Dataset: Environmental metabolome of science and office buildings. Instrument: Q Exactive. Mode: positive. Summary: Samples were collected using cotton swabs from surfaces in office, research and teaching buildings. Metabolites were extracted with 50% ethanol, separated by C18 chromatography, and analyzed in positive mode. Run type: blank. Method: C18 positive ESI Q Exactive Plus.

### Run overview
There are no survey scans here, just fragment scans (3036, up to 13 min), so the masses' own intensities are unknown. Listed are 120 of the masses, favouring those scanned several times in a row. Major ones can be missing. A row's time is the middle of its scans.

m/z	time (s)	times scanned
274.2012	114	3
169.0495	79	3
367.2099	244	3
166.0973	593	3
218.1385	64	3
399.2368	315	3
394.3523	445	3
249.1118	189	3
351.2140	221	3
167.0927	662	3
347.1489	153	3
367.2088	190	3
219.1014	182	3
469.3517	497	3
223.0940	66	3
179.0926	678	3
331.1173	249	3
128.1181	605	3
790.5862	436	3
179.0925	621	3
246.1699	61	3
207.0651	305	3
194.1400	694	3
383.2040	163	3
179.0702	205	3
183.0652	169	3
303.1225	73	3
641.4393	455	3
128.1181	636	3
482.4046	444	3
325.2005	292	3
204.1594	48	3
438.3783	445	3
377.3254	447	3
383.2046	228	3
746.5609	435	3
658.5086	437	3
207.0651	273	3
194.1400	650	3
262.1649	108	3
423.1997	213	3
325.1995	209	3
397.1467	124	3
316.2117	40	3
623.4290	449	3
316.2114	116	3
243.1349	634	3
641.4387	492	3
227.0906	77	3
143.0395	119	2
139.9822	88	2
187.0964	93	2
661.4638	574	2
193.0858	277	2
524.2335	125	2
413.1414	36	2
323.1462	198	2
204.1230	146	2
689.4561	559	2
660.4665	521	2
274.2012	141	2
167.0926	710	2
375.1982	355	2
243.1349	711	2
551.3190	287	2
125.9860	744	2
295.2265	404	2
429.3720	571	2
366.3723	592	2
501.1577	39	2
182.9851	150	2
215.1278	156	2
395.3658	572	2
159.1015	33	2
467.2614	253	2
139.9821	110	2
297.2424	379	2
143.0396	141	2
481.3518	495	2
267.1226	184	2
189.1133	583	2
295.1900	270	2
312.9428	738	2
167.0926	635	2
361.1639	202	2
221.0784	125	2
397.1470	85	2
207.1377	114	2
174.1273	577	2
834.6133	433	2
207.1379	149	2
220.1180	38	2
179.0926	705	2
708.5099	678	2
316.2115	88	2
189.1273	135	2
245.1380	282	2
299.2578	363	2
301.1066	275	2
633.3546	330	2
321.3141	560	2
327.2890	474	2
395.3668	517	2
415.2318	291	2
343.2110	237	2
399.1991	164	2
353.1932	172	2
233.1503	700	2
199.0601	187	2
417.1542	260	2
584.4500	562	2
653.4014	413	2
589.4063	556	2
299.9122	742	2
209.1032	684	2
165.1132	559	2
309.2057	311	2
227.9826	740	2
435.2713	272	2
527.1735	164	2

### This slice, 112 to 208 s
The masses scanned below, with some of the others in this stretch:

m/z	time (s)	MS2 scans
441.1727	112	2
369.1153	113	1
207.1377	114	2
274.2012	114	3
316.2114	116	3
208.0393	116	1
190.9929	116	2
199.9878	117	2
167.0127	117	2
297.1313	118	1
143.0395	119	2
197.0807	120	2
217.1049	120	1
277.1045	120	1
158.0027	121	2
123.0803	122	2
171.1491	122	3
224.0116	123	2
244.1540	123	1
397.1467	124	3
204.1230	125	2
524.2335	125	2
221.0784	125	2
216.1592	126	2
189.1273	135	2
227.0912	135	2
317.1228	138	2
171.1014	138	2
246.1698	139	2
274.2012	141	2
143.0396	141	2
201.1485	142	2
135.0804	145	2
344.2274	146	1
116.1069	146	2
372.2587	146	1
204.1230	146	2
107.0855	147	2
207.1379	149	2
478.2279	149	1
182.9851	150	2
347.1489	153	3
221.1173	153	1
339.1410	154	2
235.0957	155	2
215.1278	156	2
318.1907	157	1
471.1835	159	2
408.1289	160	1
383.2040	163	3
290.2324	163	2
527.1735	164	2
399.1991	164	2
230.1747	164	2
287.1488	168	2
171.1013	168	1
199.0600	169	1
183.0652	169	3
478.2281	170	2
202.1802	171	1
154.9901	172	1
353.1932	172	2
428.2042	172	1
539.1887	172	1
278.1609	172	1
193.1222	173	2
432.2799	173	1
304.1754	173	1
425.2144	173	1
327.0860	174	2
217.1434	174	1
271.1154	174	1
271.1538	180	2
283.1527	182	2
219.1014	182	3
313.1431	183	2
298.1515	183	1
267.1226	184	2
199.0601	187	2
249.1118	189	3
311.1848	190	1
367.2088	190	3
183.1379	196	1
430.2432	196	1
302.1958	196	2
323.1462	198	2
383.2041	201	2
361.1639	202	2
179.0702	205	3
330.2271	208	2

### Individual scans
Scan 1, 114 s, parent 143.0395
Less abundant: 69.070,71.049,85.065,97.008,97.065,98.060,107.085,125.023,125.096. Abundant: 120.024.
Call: Low-mass fragments fit 98.060 C5H8NO+, 97.065 C6H9O+, 71.049 C4H7O+, 69.070 C5H9+.

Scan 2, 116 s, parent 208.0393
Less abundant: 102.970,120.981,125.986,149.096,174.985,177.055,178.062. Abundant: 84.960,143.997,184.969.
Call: Probably not a sample metabolite as such: calcium adduct ion, CaC7H10N3O2+. Confidence 0.66.

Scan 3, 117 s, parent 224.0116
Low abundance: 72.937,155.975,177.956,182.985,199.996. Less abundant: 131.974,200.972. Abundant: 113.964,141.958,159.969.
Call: Probably not a sample metabolite as such: iron adduct ion, FeC7H10N3O2+. Confidence 0.86.

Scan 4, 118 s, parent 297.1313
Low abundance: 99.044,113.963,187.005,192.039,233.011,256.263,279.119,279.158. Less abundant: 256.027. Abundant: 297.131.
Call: Ion formula probably C13H22NaO6+. This scan alone may not settle the call.

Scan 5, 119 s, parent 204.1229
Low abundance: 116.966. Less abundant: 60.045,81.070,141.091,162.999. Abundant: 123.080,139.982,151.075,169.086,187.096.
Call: Ion formula C9H18NO4+; adduct and structure open. Confidence 1.00.
Fragment ions: 187.096 C9H15O4+ (NH3 lost); 169.086 C9H13O3+ (H2O + NH3 lost); 151.075 C9H11O2+ (2 H2O + NH3 lost); 141.091 C8H13O2+ (CH5NO2 lost); 81.070 C6H9+ (C3H9NO4 lost)

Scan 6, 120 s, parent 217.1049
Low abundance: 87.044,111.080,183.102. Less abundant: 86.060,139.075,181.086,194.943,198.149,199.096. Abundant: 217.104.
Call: Ion formula probably C9H14N4NaO+. This scan alone may not settle the call.

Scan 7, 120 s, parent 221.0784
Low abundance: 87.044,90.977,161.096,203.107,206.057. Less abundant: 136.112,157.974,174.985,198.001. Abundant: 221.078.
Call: C10H14NaO4+; most likely C10H14O4 as [M+Na]+. No structure assigned.

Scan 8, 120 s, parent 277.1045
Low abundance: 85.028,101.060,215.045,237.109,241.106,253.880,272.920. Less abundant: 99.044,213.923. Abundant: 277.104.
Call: Ion formula probably C13H18NaO5+. This scan alone may not settle the call. Confidence 0.73.
Fragment ions: 277.104 C13H18NaO5+ (precursor); 241.106 C12H17O5+ (CHNa lost); 101.060 C5H9O2+ (C8H9NaO3 lost); 99.044 C5H7O2+ (C8H11NaO3 lost); 85.028 C4H5O2+ (C9H13NaO3 lost)

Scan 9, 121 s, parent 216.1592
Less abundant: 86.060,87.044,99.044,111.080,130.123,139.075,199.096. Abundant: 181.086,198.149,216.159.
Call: C11H22NO3+; most likely C11H21NO3 as [M+H]+. No structure assigned. Confidence 0.86.
Fragment ions: 216.159 C11H22NO3+ (precursor); 198.149 C11H20NO2+ (H2O lost); 139.075 C8H11O2+; 130.123 C7H16NO+ (C4H6O2 lost); 111.080 C7H11O+ (C4H11NO2 lost); 99.044 C5H7O2+ (C6H15NO lost); 87.044 C4H7O2+ (C7H15NO lost); 86.060 C4H8NO+ (C7H14O2 lost)

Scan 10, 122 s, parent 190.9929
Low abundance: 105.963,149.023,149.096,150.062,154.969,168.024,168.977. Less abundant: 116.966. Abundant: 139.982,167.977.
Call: Likely inorganic or metal-containing ion. Confidence 0.80.

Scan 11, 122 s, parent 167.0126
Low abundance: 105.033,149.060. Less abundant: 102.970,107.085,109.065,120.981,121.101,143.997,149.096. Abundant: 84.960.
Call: Probably not a sample metabolite as such: calcium adduct ion, CaC5H7N2O2+. Confidence 0.54.

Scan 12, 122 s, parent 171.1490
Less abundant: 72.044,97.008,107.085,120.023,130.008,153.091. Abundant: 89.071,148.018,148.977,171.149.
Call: Ion formula probably C9H19N2O+. This scan alone may not settle the call. Some main peaks are unassigned, so the spectrum may be mixed.

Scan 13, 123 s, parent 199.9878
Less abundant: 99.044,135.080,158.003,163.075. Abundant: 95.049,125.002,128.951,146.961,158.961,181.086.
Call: Probably not a sample metabolite as such: iron adduct ion, FeC5H8N2O3+. Confidence 0.94.

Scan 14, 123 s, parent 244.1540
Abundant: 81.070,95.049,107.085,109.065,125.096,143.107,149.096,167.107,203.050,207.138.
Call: Ion formula C12H22NO4+; adduct and structure open. Confidence 0.93.
Fragment ions: 167.107 C10H15O2+ (C2H7NO2 lost); 149.096 C10H13O+; 143.107 C8H15O2+ (C4H7NO2 lost); 109.065 C7H9O+ (C5H13NO3 lost); 107.085 C8H11+ (C4H11NO4 lost); 95.049 C6H7O+ (C6H15NO3 lost); 81.070 C6H9+ (C6H13NO4 lost)

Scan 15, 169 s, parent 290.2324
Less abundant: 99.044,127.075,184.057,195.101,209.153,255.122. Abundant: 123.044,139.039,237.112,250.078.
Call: Ion formula probably C15H32NO4+.

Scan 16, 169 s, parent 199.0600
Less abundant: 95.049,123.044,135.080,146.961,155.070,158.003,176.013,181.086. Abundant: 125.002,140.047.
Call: C9H11O5+; most likely C9H10O5 as [M+H]+. No structure assigned.

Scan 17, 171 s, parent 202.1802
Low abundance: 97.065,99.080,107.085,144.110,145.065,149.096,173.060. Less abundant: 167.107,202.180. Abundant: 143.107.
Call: [M]+ of C11H24NO2, probably Hexanoylcholine, CCCCCC(=O)OCC[N+](C)(C)C. Confidence 0.70. Likely class: Organonitrogen compounds.
Fragment ions: 202.180 C11H24NO2+ (precursor); 143.107 C8H15O2+ (C3H9N lost)
Structure candidates for C11H24NO2 [M]+, most likely first: Hexanoylcholine, CCCCCC(=O)OCC[N+](C)(C)C: 0.70; not listed: 0.30

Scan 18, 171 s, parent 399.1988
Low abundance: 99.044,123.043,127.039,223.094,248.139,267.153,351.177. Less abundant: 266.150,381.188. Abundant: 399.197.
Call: Ion formula probably C18H32NaO8+. Confidence 0.63.
Fragment ions: 399.197 C18H32NaO8+ (precursor); 381.188 C18H30NaO7+ (H2O lost); 351.177 C17H28NaO6+ (CH4O2 lost); 223.094 C10H16NaO4+ (C8H16O4 lost); 127.039 C6H7O3+; 123.043 C7H7O2+; 99.044 C5H7O2+

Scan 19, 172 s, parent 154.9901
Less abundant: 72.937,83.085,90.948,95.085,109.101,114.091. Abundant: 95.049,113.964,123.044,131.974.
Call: Probably not a sample metabolite as such: iron adduct ion, FeC4H7N2O+. This scan alone may not settle the call. Confidence 0.87.

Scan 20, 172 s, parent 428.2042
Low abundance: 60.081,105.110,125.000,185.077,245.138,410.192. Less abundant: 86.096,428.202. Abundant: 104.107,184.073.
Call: Likely the lipid LPC 9:1;O2 (C17H34NO9P, [M+H]+). Confidence 0.78.
Fragment ions: 428.202 C17H35NO9P+ (precursor); 410.192 C17H33NO8P+ (H2O lost); 184.073 C5H15NO4P+; 104.107 C5H14NO+; 86.096 C5H12N+

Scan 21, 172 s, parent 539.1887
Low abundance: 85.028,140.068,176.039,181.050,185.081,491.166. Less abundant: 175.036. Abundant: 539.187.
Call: Ion formula probably C27H32NaO10+. Confidence 0.53.
Fragment ions: 539.187 C27H32NaO10+ (precursor); 491.166 C26H28NaO8+ (CH4O2 lost); 181.050 C9H9O4+; 175.036 C8H8NaO3+; 85.028 C4H5O2+
Structure candidates for C27H32O10 [M+Na]+, most likely first: COc1cc(C(O)C(CO)Oc2ccc(C(O)C(CO)c3ccc(O)c(OC)c3)cc2OC)ccc1O: 0.31; not listed: 0.69

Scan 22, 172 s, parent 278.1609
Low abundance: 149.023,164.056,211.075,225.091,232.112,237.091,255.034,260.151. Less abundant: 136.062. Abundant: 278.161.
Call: Mass differences fit H2O to 260.151. Low-mass fragments fit 164.056 C6H6N5O+, 136.062 C5H6N5+. Often a marker: 136.062 (protonated adenine); isomers are possible. Tentative formulas, best first: C13H20N5O2+, score 0.50.

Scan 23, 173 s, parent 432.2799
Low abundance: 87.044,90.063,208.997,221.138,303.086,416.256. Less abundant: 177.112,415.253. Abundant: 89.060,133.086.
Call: [M+NH4]+ of C18H38O10, probably Nonaethylene glycol, OCCOCCOCCOCCOCCOCCOCCOCCOCCO. Confidence 0.87.
Fragment ions: 415.253 C18H39O10+ (NH3 lost); 177.112 C8H17O4+; 133.086 C6H13O3+; 89.060 C4H9O2+; 87.044 C4H7O2+
Structure candidates for C18H38O10 [M+NH4]+, most likely first: Nonaethylene glycol, OCCOCCOCCOCCOCCOCCOCCOCCOCCO: 0.87; not listed: 0.13

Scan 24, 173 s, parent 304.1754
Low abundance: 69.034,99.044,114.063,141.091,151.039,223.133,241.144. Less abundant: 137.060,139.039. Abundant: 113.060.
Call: [M+NH4]+ of C14H22O6; best candidate, uncertain: C=C(C)C(=O)OCCOCCOCCOC(=O)C(=C)C. Confidence 0.64.
Fragment ions: 223.133 C13H19O3+; 151.039 C8H7O3+; 139.039 C7H7O3+; 137.060 C8H9O2+; 113.060 C6H9O2+ (C8H17NO4 lost); 99.044 C5H7O2+
Structure candidates for C14H22O6 [M+NH4]+, most likely first: C=C(C)C(=O)OCCOCCOCCOC(=O)C(=C)C: 0.64; 9,10-dihydro-(6R,11R,12R,14R)-colletodiol, CC1CC(O)C(O)CCC(=O)OC(C)CC=CC(=O)O1: 0.03; 8-[2-(2-methylprop-2-enoyloxy)ethoxy]-8-oxooctanoic acid, C=C(C)C(=O)OCCOC(=O)CCCCCCC(=O)O: 0.03; not listed: 0.30

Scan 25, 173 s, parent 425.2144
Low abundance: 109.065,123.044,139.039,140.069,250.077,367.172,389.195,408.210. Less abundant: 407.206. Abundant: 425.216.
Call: C20H34NaO8+; most likely C20H34O8 as [M+Na]+. No structure assigned.

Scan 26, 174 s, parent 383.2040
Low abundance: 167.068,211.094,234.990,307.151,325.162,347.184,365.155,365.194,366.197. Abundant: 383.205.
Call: C18H32NaO7+; most likely C18H32O7 as [M+Na]+. No structure assigned. Confidence 0.89.
Fragment ions: 383.205 C18H32NaO7+ (precursor); 365.194 C18H30NaO6+ (H2O lost); 325.162 C15H26NaO6+ (C3H6O lost); 307.151 C15H24NaO5+ (C3H8O2 lost); 211.094 C9H16NaO4+ (C9H16O3 lost); 167.068 C7H12NaO3+

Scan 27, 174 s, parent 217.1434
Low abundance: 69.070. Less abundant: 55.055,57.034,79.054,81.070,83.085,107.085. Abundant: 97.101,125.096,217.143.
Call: A weak lead: MG 8:0;O, C11H22O5, [M+H-H2O]+. Confidence 0.78.
Fragment ions: 217.143 C11H21O4+ (precursor); 107.085 C8H11+; 97.101 C7H13+ (C4H8O4 lost); 83.085 C6H11+ (C5H10O4 lost); 81.070 C6H9+ (C5H12O4 lost); 79.054 C6H7+; 69.070 C5H9+ (C6H12O4 lost); 57.034 C3H5O+ (C8H16O3 lost); 55.055 C4H7+ (C7H14O4 lost)

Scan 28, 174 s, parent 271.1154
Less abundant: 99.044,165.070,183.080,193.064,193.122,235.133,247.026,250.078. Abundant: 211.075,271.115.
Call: Ion formula C11H20NaO6+; adduct and structure open. Another ion of the same compound would help confirm this.

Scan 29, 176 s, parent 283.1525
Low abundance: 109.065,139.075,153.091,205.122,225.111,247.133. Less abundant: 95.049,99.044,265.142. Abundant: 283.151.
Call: Mass differences fit H2O to 265.142. Low-mass fragments fit 109.065 C7H9O+, 99.044 C5H7O2+, 95.049 C6H7O+.

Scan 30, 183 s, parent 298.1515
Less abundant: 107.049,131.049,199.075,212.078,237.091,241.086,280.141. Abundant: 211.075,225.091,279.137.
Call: Ion formula probably C19H21O3+. The selected precursor is its M+1 isotope peak. Confidence 0.89.

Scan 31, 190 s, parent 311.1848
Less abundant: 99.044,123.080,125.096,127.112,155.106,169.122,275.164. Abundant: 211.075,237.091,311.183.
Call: Mass differences fit 2 H2O to 275.164. Low-mass fragments fit 169.122 C10H17O2+, 155.106 C9H15O2+, 127.112 C8H15O+, 99.044 C5H7O2+.

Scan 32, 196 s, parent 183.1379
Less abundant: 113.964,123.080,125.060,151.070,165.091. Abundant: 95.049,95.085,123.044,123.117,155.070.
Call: C11H19O2+; most likely C11H18O2 as [M+H]+. No structure assigned. Confidence 0.80.
Fragment ions: 125.060 C7H9O2+ (C4H10 lost); 123.117 C9H15+ (C2H4O2 lost); 95.085 C7H11+ (C4H8O2 lost); 95.049 C6H7O+ (C5H12O lost)
Structure candidates for C11H18O2 [M+H]+, most likely first: 6-(3-hexenyl)tetrahydro-2H-pyran-2-one, CCC=CCCC1CCCC(=O)O1: 0.11; not listed: 0.89

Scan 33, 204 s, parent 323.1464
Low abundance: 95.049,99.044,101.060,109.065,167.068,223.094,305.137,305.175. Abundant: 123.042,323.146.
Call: C15H24NaO6+; most likely C15H24O6 as [M+Na]+. No structure assigned. Confidence 0.89.
Fragment ions: 323.146 C15H24NaO6+ (precursor); 223.094 C10H16NaO4+ (C5H8O2 lost); 167.068 C7H12NaO3+ (C8H12O3 lost); 123.042 C5H8NaO2+; 109.065 C7H9O+; 101.060 C5H9O2+; 99.044 C5H7O2+; 95.049 C6H7O+

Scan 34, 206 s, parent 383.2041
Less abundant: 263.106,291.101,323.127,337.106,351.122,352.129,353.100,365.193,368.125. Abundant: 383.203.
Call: Ion formula probably C18H32NaO7+. This scan alone may not settle the call.

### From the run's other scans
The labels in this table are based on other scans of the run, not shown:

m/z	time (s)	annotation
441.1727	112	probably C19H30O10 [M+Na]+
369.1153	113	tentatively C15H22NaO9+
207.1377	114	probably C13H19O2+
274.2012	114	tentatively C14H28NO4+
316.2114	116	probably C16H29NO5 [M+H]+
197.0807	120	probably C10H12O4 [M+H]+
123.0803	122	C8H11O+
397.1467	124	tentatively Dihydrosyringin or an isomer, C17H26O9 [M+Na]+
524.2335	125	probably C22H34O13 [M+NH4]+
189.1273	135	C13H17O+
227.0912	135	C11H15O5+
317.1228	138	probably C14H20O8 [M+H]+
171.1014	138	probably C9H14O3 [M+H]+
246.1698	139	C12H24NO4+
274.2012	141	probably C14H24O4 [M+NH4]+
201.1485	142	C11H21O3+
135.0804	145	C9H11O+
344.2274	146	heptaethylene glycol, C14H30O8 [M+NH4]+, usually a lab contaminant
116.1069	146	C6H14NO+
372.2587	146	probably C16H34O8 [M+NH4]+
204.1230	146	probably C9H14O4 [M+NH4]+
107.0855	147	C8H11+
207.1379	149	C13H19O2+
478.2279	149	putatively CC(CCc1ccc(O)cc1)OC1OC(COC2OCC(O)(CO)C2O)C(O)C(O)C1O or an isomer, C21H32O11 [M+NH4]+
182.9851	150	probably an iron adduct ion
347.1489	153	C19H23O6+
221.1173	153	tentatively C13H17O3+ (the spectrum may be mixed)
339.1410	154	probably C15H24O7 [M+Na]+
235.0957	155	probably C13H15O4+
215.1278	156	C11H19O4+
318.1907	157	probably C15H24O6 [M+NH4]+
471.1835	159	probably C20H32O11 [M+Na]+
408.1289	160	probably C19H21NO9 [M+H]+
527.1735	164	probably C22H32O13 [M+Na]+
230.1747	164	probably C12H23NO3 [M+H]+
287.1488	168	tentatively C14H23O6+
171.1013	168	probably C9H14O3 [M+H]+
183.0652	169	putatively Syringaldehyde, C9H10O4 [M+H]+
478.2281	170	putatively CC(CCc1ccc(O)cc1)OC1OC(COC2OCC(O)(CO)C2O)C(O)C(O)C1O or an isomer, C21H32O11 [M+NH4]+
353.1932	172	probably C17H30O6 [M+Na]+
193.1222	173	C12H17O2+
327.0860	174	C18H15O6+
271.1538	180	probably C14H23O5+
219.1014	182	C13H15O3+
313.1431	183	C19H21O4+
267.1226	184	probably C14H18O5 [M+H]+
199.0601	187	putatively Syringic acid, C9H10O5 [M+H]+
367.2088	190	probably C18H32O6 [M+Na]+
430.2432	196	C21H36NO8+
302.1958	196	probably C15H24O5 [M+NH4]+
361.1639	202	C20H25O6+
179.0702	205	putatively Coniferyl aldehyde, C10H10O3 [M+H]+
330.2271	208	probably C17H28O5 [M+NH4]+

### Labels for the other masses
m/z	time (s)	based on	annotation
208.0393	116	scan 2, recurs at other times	probably a calcium adduct ion (perhaps background, or a peak's tail)
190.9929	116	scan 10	probably an inorganic or metal-containing ion
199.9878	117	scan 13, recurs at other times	probably an iron adduct ion (perhaps background, or a peak's tail)
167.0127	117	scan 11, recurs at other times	probably a calcium adduct ion (perhaps background, or a peak's tail)
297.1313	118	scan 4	tentatively C13H22NaO6+
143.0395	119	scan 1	not assigned
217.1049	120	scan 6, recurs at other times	tentatively C9H14N4NaO+ (perhaps background, or a peak's tail)
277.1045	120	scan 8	tentatively C13H18NaO5+
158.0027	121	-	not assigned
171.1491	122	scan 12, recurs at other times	tentatively C9H19N2O+ (the spectrum may be mixed) (perhaps background, or a peak's tail)
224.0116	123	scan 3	probably an iron adduct ion
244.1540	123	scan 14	C12H22NO4+
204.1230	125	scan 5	C9H18NO4+
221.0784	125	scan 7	probably C10H14O4 [M+Na]+
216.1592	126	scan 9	probably C11H21NO3 [M+H]+
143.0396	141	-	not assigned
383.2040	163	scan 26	probably C18H32O7 [M+Na]+
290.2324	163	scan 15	tentatively C15H32NO4+
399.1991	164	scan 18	tentatively C18H32NaO8+
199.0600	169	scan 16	probably C9H10O5 [M+H]+
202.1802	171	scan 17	likely Hexanoylcholine, C11H24NO2 [M]+
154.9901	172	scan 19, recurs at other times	probably an iron adduct ion (perhaps background, or a peak's tail)
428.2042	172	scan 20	likely LPC 9:1;O2, C17H34NO9P [M+H]+
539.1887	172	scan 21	tentatively C27H32NaO10+
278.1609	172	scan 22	not assigned
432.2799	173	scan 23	likely Nonaethylene glycol, C18H38O10 [M+NH4]+, usually a lab contaminant
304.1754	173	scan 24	tentatively C=C(C)C(=O)OCCOCCOCCOC(=O)C(=C)C, C14H22O6 [M+NH4]+, usually a lab contaminant
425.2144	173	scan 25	probably C20H34O8 [M+Na]+
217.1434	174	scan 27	tentatively MG 8:0;O, C11H22O5 [M+H-H2O]+
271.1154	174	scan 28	probably C11H20NaO6+
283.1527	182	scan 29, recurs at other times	not assigned (perhaps background, or a peak's tail)
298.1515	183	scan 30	perhaps an isotope peak of C19H21O3+
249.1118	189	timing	probably [M+H-H2O]+ of the molecule that gives 267.1226 (C14H18O5)
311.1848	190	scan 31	not assigned
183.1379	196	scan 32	probably C11H18O2 [M+H]+
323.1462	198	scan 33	probably C15H24O6 [M+Na]+
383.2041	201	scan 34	tentatively C18H32NaO7+

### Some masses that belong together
- At 184 s, 2 masses probably come from one molecule, C14H18O5: 267.1226 [M+H]+ and 249.1118 [M+H-H2O]+.